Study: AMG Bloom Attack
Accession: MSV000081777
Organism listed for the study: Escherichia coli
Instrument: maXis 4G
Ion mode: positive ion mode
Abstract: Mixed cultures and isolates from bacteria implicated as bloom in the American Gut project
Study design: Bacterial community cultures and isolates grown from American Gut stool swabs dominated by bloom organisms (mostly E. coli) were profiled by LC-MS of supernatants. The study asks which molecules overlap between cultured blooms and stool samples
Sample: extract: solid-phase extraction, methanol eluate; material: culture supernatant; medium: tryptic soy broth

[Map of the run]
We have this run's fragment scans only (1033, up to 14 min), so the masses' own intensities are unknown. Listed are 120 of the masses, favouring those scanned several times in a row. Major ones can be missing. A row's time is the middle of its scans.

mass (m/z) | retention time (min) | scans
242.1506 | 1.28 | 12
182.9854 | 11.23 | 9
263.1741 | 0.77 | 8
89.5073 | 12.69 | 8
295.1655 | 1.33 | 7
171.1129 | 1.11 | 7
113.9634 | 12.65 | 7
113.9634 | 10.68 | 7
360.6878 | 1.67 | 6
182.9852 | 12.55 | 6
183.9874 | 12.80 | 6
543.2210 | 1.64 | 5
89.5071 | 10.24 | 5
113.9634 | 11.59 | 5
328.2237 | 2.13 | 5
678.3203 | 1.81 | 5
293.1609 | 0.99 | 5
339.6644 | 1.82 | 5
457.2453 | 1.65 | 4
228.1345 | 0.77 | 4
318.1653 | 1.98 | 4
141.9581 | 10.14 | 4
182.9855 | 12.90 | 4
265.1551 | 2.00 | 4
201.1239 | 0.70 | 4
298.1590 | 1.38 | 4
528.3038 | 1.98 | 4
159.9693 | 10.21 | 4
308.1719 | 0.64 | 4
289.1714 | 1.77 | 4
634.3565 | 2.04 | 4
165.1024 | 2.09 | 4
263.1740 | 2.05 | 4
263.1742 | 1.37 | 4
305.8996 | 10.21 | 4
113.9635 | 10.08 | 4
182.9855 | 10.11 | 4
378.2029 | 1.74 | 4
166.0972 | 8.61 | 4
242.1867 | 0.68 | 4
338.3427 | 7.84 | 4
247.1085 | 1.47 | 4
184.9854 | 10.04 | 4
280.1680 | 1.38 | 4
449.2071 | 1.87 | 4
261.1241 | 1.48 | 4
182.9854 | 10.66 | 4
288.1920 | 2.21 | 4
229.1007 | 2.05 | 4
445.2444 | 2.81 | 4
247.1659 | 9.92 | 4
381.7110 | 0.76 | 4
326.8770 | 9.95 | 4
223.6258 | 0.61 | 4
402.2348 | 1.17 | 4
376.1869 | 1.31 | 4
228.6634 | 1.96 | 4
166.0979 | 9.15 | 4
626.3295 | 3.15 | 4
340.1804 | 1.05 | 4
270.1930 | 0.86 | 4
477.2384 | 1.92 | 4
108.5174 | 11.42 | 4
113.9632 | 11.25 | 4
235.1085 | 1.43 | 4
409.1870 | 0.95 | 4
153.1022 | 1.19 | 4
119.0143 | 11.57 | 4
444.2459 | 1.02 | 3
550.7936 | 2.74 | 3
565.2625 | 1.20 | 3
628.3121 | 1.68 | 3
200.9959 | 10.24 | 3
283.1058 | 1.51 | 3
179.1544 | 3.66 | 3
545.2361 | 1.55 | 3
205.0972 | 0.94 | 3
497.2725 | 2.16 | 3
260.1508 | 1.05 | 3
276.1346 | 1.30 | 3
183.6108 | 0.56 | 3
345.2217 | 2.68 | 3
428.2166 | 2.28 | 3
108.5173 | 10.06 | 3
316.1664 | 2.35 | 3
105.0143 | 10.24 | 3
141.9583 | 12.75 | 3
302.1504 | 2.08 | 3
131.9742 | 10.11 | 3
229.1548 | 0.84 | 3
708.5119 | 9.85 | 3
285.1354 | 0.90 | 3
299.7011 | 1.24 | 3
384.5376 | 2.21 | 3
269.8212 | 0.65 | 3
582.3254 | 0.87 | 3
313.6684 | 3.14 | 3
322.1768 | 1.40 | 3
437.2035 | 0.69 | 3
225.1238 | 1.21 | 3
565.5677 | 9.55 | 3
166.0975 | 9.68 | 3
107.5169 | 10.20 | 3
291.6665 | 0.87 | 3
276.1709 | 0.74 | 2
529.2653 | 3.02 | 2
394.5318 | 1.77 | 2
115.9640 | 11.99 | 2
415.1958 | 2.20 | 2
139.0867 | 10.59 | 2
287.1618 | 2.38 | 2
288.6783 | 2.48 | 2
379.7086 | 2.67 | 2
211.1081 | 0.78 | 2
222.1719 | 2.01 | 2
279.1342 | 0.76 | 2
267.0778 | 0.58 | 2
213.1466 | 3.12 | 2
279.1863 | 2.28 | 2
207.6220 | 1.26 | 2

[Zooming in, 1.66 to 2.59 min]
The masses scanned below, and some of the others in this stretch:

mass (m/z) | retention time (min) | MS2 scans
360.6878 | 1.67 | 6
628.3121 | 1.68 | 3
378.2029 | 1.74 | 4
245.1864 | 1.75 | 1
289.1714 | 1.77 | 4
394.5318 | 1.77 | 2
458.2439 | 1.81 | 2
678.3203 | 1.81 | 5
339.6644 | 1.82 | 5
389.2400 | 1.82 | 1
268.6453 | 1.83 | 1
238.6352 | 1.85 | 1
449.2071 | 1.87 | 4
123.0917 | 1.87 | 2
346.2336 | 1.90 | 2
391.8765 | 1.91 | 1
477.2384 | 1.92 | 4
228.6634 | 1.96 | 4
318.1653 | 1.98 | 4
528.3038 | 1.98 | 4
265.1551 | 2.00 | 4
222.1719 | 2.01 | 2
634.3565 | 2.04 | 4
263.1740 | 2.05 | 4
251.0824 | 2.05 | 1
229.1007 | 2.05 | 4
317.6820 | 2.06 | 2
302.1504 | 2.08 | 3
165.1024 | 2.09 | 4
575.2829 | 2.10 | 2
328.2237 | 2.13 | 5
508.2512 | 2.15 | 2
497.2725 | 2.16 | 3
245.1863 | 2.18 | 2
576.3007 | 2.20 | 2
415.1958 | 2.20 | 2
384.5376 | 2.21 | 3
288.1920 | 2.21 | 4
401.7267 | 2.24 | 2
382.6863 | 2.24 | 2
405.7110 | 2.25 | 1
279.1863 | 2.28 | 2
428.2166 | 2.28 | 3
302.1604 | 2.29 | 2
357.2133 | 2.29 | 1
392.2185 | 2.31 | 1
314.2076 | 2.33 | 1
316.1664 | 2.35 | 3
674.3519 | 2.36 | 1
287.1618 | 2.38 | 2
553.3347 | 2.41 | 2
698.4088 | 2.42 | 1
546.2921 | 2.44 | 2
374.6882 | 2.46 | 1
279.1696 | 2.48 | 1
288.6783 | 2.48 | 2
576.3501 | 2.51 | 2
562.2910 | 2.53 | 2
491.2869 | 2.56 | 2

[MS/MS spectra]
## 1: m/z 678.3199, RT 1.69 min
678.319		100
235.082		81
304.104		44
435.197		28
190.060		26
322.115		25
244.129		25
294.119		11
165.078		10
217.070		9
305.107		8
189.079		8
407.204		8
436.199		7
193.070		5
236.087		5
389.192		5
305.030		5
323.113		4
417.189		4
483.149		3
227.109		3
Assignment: Best ion formula, uncertain: C29H44N9O10+.
Peak formulas, by exact mass: 190.060: C9H8N3O2+; 483.149: C18H23N6O10+; 678.319: C29H44N9O10+ (precursor)

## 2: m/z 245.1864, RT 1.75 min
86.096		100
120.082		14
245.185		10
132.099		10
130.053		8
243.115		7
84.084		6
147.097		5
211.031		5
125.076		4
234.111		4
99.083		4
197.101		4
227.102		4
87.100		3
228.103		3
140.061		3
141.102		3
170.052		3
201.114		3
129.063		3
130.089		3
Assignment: C12H25N2O3+; most likely C12H24N2O3 as [M+H]+. No structure assigned. This scan alone may not settle the call.
Peak formulas, by exact mass: 86.096: C5H12N+; 120.082: C8H10N+; 245.185: C12H25N2O3+ (precursor)

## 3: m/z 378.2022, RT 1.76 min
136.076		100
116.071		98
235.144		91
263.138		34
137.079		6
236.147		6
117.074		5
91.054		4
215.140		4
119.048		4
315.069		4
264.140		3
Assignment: C19H28N3O5+; most likely C19H27N3O5 as [M+H]+. No structure assigned.
Peak formulas, by exact mass: 91.054: C7H7+; 116.071: C5H10NO2+; 136.076: C8H10NO+; 235.144: C13H19N2O2+; 263.138: C14H19N2O3+
Ranked candidates for C19H27N3O5 [M+H]+: Val-Tyr-Pro, CC(C)C(N)C(=O)NC(Cc1ccc(O)cc1)C(=O)N1CCCC1C(=O)O: 0.27; Tyr-Val-Pro, CC(C)C(NC(=O)C(N)Cc1ccc(O)cc1)C(=O)N1CCCC1C(=O)O: 0.20; not listed: 0.53

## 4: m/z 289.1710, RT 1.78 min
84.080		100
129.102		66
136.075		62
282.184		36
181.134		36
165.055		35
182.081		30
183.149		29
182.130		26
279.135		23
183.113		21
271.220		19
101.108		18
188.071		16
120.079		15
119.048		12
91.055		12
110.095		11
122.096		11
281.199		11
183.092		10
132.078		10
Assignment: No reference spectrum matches. No formula scored well. Small ions: 101.108 C5H13N2+, 91.055 C7H7+, 84.080 C5H10N+. Often a marker: 84.080 (lysine or pipecolate immonium); isomers are possible.

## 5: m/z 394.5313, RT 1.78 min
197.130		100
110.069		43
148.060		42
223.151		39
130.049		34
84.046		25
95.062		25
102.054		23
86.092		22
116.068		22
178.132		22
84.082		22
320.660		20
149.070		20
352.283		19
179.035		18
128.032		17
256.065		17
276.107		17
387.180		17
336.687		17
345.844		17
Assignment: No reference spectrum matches. No formula scored well. Small ions: 102.054 C4H8NO2+.

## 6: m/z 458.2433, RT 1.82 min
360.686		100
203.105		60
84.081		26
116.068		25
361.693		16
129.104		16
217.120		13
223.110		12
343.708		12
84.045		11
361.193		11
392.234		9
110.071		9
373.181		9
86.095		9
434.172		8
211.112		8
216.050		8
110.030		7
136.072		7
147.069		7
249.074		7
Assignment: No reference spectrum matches. No formula scored well. Small ions: 86.095 C5H12N+, 84.081 C5H10N+, 84.045 C4H6NO+. Often a marker: 84.081 (lysine or pipecolate immonium); isomers are possible.

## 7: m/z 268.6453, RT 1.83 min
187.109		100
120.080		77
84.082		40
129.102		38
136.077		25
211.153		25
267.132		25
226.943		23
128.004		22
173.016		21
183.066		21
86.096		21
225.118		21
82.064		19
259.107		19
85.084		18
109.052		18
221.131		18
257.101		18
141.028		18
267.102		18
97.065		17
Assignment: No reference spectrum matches. No formula scored well.

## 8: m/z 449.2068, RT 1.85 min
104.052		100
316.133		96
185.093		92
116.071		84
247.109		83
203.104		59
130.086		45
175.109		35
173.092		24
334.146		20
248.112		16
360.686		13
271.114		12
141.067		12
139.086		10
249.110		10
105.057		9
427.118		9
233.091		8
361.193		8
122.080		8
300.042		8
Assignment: Likely CSCCC(NC(=O)C(NC(=O)C(N)C(C)O)C(C)O)C(=O)N1CCCC1C(=O)O or a close isomer (C18H32N4O7S, [M+H]+). Likely class: Carboxylic acids and derivatives.
Peak formulas, by exact mass: 104.052: C4H10NS+; 116.071: C5H10NO2+; 122.080: C4H12NO3+; 130.086: C6H12NO2+; 139.086: C7H11N2O+; 141.067: C6H9N2O2+; 173.092: C7H13N2O3+; 185.093: C8H13N2O3+; 233.091: C12H13N2O3+; 247.109: C10H19N2O3S+; 316.133: C13H22N3O4S+

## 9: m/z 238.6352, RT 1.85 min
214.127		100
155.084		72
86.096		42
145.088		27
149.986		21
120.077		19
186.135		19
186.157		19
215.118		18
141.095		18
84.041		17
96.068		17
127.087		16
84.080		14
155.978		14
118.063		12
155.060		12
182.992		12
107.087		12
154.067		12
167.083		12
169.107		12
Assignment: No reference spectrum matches. No formula scored well.

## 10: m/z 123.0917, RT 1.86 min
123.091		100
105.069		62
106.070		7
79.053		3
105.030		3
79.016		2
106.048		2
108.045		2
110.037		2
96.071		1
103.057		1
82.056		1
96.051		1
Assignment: C7H11N2+; most likely C7H10N2 as [M+H]+. No structure assigned.

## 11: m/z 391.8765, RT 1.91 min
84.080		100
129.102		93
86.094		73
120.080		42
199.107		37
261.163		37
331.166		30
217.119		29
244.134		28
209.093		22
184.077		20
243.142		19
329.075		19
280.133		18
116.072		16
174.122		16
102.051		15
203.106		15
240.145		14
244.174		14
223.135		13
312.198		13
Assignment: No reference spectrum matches. No formula scored well. Small ions: 174.122 C7H16N3O2+, 84.080 C5H10N+. Often a marker: 84.080 (lysine or pipecolate immonium); isomers are possible.

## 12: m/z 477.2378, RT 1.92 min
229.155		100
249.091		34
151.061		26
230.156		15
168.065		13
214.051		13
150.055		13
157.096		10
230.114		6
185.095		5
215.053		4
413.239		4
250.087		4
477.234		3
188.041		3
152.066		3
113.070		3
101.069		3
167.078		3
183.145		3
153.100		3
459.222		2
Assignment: C20H37N4O7S+; most likely C20H36N4O7S as [M+H]+. No structure assigned. Likely class: Polypeptides.
Peak formulas, by exact mass: 150.055: C8H8NO2+; 157.096: C7H13N2O2+; 168.065: C8H10NO3+; 185.095: C13H13O+; 229.155: C11H21N2O3+; 477.234: C20H37N4O7S+ (precursor)
Ranked candidates for C20H36N4O7S [M+H]+: CCC(C)C(NC(=O)C1CCCN1C(=O)C(CCS(C)=O)NC(=O)C(N)C(C)O)C(=O)O (in silico): 0.08; CC(C)CC(NC(=O)C1CCCN1C(=O)C(CCS(C)=O)NC(=O)C(N)C(C)O)C(=O)O (in silico): 0.03; not listed: 0.89

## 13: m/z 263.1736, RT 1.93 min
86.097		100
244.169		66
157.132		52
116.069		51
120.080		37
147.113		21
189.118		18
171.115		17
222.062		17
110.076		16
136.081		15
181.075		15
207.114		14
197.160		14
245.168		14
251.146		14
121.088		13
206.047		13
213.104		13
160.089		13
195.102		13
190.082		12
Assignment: C15H23N2O2+; most likely C15H22N2O2 as [M+H]+. No structure assigned. This scan alone may not settle the call.
Peak formulas, by exact mass: 86.097: C5H12N+; 116.069: C5H10NO2+; 120.080: C8H10N+; 147.113: C6H15N2O2+; 157.132: C8H17N2O+; 171.115: C13H15+ (loss of C2H8N2O2); 207.114: C11H15N2O2+ (loss of C4H8)

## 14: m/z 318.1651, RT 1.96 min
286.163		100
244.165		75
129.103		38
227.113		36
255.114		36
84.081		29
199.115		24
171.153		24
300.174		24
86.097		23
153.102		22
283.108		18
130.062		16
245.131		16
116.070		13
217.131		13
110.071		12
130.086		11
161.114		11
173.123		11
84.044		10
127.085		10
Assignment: Best ion formula, uncertain: C13H24N3O6+. This spectrum alone may not be enough to confirm it.
Peak formulas, by exact mass: 84.044: C4H6NO+; 84.081: C5H10N+; 86.097: C5H12N+; 110.071: C5H8N3+; 116.070: C5H10NO2+; 127.085: C6H11N2O+; 129.103: C6H13N2O+; 130.086: C6H12NO2+; 153.102: C8H13N2O+; 244.165: C11H22N3O3+ (loss of C2H2O3)

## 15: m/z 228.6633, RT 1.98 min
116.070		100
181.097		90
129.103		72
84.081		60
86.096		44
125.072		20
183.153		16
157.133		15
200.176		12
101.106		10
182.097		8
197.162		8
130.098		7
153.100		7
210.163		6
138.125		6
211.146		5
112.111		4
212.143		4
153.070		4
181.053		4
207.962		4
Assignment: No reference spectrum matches. No formula scored well.

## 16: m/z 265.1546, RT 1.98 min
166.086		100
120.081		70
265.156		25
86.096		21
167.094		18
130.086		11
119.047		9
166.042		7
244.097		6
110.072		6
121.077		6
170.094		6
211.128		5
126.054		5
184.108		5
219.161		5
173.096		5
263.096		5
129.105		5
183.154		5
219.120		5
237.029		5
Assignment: C14H21N2O3+; most likely C14H20N2O3 as [M+H]+. No structure assigned. This scan alone may not settle the call.
Peak formulas, by exact mass: 86.096: C5H12N+; 120.081: C8H10N+; 121.077: C7H9N2+; 126.054: C6H8NO2+; 130.086: C6H12NO2+; 166.086: C9H12NO2+ (loss of C5H9NO); 173.096: C12H13O+ (loss of C2H8N2O2); 265.156: C14H21N2O3+ (precursor)

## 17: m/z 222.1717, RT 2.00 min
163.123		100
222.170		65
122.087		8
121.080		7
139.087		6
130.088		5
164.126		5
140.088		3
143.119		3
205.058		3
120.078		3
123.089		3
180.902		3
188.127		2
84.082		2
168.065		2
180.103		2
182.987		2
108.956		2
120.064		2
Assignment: C11H20N5+; most likely C11H19N5 as [M+H]+. No structure assigned. This scan alone may not settle the call.
Peak formulas, by exact mass: 163.123: C10H15N2+ (loss of CH5N3); 222.170: C11H20N5+ (precursor)

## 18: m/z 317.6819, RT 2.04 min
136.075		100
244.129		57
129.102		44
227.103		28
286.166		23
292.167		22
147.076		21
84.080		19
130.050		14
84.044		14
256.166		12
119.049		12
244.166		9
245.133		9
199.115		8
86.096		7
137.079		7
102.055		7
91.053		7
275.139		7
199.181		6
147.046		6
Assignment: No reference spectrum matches. No formula scored well. Small ions: 102.055 C4H8NO2+, 86.096 C5H12N+, 84.080 C5H10N+. Often a marker: 84.080 (lysine or pipecolate immonium); isomers are possible.

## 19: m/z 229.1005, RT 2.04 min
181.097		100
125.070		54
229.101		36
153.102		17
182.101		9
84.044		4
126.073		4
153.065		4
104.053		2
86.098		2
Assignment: [M+H]+ of C10H16N2O2S; a weak lead is cyclo(methionylpropyl), CSCCC1NC(=O)C2CCCN2C1=O or something close to it.
Peak formulas, by exact mass: 84.044: C4H6NO+; 125.070: C6H9N2O+; 153.102: C8H13N2O+ (loss of C2H4OS); 181.097: C9H13N2O2+ (loss of CH4S); 229.101: C10H17N2O2S+ (precursor)

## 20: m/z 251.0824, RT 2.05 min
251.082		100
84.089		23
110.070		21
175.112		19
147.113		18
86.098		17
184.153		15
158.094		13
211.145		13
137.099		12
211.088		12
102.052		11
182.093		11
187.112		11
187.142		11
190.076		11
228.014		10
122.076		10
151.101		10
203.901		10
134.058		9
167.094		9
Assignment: Comes out with scan 19, and together they fit one molecule, C10H16N2O2S, as [M+H]+ there and [M+Na]+ here. The ion is then C10H16N2NaO2S+.

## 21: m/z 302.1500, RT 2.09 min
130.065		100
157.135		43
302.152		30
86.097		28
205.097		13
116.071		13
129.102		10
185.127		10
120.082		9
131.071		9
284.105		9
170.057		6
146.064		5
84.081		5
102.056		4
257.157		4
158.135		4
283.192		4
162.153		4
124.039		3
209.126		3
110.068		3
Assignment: C16H20N3O3+; most likely C16H19N3O3 as [M+H]+. No structure assigned. This scan alone may not settle the call.
Peak formulas, by exact mass: 84.081: C5H10N+; 86.097: C5H12N+; 102.056: C4H8NO2+; 116.071: C5H10NO2+; 120.082: C8H10N+; 129.102: C6H13N2O+; 130.065: C9H8N+; 131.071: C6H11O3+; 205.097: C11H13N2O2+ (loss of C5H7NO); 302.152: C16H20N3O3+ (precursor)
Ranked candidates for C16H19N3O3 [M+H]+: prolyltryptophan, O=C(O)C(Cc1c[nH]c2ccccc12)NC(=O)C1CCCN1: 0.17; not listed: 0.83

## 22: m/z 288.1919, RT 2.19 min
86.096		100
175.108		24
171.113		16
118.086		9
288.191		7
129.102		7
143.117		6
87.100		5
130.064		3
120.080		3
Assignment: C13H26N3O4+; most likely C13H25N3O4 as [M+H]+. No structure assigned.
Peak formulas, by exact mass: 86.096: C5H12N+; 118.086: C5H12NO2+; 129.102: C6H13N2O+; 143.117: C7H15N2O+; 171.113: C8H15N2O2+; 175.108: C7H15N2O3+; 288.191: C13H26N3O4+ (precursor)
Ranked candidates for C13H25N3O4 [M+H]+: Leu-Gly-Val, CC(C)CC(N)C(=O)NCC(=O)NC(C(=O)O)C(C)C: 0.28; Ile-Gly-Val, CCC(C)C(N)C(=O)NCC(=O)NC(C(=O)O)C(C)C: 0.17; not listed: 0.55

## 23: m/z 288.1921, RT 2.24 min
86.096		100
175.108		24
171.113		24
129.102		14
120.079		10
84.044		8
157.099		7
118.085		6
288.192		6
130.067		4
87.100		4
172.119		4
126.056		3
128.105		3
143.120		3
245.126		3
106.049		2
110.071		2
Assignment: C13H26N3O4+; most likely C13H25N3O4 as [M+H]+. No structure assigned.
Peak formulas, by exact mass: 84.044: C4H6NO+; 86.096: C5H12N+; 118.085: C5H12NO2+; 120.079: C8H10N+; 129.102: C6H13N2O+; 171.113: C8H15N2O2+; 175.108: C7H15N2O3+; 288.192: C13H26N3O4+ (precursor)
Ranked candidates for C13H25N3O4 [M+H]+: Leu-Gly-Val, CC(C)CC(N)C(=O)NCC(=O)NC(C(=O)O)C(C)C: 0.28; Ile-Gly-Val, CCC(C)C(N)C(=O)NCC(=O)NC(C(=O)O)C(C)C: 0.17; not listed: 0.55

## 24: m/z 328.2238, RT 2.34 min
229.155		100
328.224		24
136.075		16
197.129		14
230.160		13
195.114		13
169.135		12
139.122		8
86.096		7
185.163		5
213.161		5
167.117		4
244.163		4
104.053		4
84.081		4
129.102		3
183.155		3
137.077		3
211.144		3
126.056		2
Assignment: C16H30N3O4+; most likely C16H29N3O4 as [M+H]+. No structure assigned.
Peak formulas, by exact mass: 86.096: C5H12N+; 136.075: C8H10NO+; 139.122: C8H15N2+; 167.117: C9H15N2O+; 169.135: C9H17N2O+; 185.163: C10H21N2O+; 195.114: C10H15N2O2+; 197.129: C10H17N2O2+; 213.161: C11H21N2O2+; 229.155: C11H21N2O3+ (loss of C5H9NO); 328.224: C16H30N3O4+ (precursor)
Ranked candidates for C16H29N3O4 [M+H]+: Diprotin B, CC(C)CC(NC(=O)C1CCCN1C(=O)C(N)C(C)C)C(=O)O: 0.44; CCC(C)C(NC(=O)C1CCCN1C(=O)C(N)C(C)C)C(=O)O: 0.30; not listed: 0.26

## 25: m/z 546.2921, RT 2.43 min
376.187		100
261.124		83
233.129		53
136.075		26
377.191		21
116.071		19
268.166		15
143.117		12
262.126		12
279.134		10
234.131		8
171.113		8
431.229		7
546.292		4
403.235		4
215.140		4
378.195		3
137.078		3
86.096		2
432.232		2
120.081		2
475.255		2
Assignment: C27H40N5O7+; most likely C27H39N5O7 as [M+H]+. No structure assigned.
Peak formulas, by exact mass: 116.071: C5H10NO2+; 136.075: C8H10NO+; 143.117: C7H15N2O+; 171.113: C8H15N2O2+; 233.129: C13H17N2O2+; 261.124: C14H17N2O3+; 279.134: C14H19N2O4+; 431.229: C22H31N4O5+
Ranked candidates for C27H39N5O7 [M+H]+: CC(N)C(=O)NC(C(=O)N1CCCC1C(=O)NC(Cc1ccc(O)cc1)C(=O)N1CCCC1C(=O)O)C(C)C: 0.09; CCC(C)C(NC(=O)CN)C(=O)N1CCCC1C(=O)NC(Cc1ccc(O)cc1)C(=O)N1CCCC1C(=O)O (in silico): 0.03; not listed: 0.88

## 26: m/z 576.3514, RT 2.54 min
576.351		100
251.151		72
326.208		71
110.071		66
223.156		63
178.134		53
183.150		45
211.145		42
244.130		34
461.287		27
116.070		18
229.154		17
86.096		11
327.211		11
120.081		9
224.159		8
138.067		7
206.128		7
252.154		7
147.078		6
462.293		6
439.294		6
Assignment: C28H46N7O6+; most likely C28H45N7O6 as [M+H]+. No structure assigned. Likely class: Polypeptides.
Peak formulas, by exact mass: 86.096: C5H12N+; 110.071: C5H8N3+; 116.070: C5H10NO2+; 120.081: C8H10N+; 178.134: C10H16N3+; 183.150: C10H19N2O+; 206.128: C11H16N3O+; 211.145: C11H19N2O2+; 229.154: C11H21N2O3+; 576.351: C28H46N7O6+ (precursor)
Ranked candidates for C28H45N7O6 [M+H]+: CC(C)CC(NC(=O)C1CCCN1C(=O)C(CC(C)C)NC(=O)C(N)Cc1cnc[nH]1)C(=O)N1CCCC1C(=O)O: 0.13; CCC(C)C(NC(=O)C1CCCN1C(=O)C(NC(=O)C(N)Cc1cnc[nH]1)C(C)CC)C(=O)N1CCCC1C(=O)O (in silico): 0.04; CCC(C)C(NC(=O)C(N)Cc1cnc[nH]1)C(=O)N1CCCC1C(=O)NC(CC(C)C)C(=O)N1CCCC1C(=O)O (in silico): 0.03; not listed: 0.80

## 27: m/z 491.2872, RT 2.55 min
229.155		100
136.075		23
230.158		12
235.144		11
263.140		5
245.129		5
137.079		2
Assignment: The ion is C25H39N4O6+.
Peak formulas, by exact mass: 136.075: C8H10NO+; 229.155: C11H21N2O3+; 235.144: C13H19N2O2+

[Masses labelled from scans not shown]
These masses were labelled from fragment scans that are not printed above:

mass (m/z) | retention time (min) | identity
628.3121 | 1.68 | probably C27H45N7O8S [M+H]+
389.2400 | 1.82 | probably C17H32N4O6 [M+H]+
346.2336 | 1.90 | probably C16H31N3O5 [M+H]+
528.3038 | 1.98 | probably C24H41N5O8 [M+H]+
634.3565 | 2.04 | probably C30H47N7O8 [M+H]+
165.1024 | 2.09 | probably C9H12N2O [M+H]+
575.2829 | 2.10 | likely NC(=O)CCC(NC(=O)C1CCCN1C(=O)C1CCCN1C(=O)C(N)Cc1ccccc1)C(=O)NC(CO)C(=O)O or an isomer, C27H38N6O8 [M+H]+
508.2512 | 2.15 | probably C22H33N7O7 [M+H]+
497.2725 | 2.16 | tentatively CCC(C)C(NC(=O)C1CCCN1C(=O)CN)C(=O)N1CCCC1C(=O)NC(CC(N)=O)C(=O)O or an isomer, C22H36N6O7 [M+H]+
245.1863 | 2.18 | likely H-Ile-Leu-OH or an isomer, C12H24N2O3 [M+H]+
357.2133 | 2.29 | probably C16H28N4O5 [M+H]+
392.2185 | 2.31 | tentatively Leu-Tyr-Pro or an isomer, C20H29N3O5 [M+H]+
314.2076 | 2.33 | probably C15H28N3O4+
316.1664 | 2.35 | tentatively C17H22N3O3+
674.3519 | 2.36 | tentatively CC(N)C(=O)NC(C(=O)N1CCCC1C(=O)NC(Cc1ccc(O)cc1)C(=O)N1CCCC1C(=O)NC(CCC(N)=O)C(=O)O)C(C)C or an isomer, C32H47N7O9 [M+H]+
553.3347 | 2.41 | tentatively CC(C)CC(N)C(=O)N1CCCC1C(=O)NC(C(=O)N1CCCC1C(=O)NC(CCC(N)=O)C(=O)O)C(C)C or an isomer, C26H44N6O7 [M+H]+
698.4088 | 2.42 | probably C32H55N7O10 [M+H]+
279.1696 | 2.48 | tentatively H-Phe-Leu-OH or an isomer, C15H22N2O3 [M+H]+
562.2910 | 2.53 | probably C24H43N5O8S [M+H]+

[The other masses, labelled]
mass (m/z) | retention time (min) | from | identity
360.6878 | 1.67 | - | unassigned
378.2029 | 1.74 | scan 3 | probably C19H27N3O5 [M+H]+
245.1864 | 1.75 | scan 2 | probably C12H24N2O3 [M+H]+
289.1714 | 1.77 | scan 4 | unassigned
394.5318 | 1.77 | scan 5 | unassigned
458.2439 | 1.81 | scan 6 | unassigned
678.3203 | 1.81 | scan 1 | tentatively C29H44N9O10+
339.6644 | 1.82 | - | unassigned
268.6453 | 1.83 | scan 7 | unassigned
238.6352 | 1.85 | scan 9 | unassigned
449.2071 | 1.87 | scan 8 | likely CSCCC(NC(=O)C(NC(=O)C(N)C(C)O)C(C)O)C(=O)N1CCCC1C(=O)O or an isomer, C18H32N4O7S [M+H]+
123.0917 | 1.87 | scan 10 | probably C7H10N2 [M+H]+
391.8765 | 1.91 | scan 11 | unassigned
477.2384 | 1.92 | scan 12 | probably C20H36N4O7S [M+H]+
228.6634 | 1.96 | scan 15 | unassigned
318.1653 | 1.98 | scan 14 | tentatively C13H24N3O6+
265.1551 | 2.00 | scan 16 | probably C14H20N2O3 [M+H]+
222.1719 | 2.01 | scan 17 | probably C11H19N5 [M+H]+
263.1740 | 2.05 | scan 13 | probably C15H22N2O2 [M+H]+
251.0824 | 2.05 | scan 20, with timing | probably [M+Na]+ of the molecule that gives 229.1007 (tentatively cyclo(methionylpropyl) or an isomer)
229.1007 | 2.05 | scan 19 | tentatively cyclo(methionylpropyl) or an isomer, C10H16N2O2S [M+H]+
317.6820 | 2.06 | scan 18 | unassigned
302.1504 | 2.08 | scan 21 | probably C16H19N3O3 [M+H]+
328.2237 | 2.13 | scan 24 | probably C16H29N3O4 [M+H]+
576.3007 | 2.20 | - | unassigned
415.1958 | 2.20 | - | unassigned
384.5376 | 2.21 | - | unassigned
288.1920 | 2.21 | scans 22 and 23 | probably C13H25N3O4 [M+H]+
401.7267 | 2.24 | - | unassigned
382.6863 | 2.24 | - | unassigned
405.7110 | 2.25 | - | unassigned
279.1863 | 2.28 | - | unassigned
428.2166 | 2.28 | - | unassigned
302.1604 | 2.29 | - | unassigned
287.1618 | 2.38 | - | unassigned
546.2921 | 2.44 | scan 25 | probably C27H39N5O7 [M+H]+
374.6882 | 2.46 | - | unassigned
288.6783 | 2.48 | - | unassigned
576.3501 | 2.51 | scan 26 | probably C28H45N7O6 [M+H]+
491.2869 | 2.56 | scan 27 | C25H39N4O6+

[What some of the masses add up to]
- At 2.05 min, 2 masses probably come from one molecule, tentatively cyclo(methionylpropyl) or an isomer (C10H16N2O2S): 229.1007 [M+H]+ and 251.0824 [M+Na]+.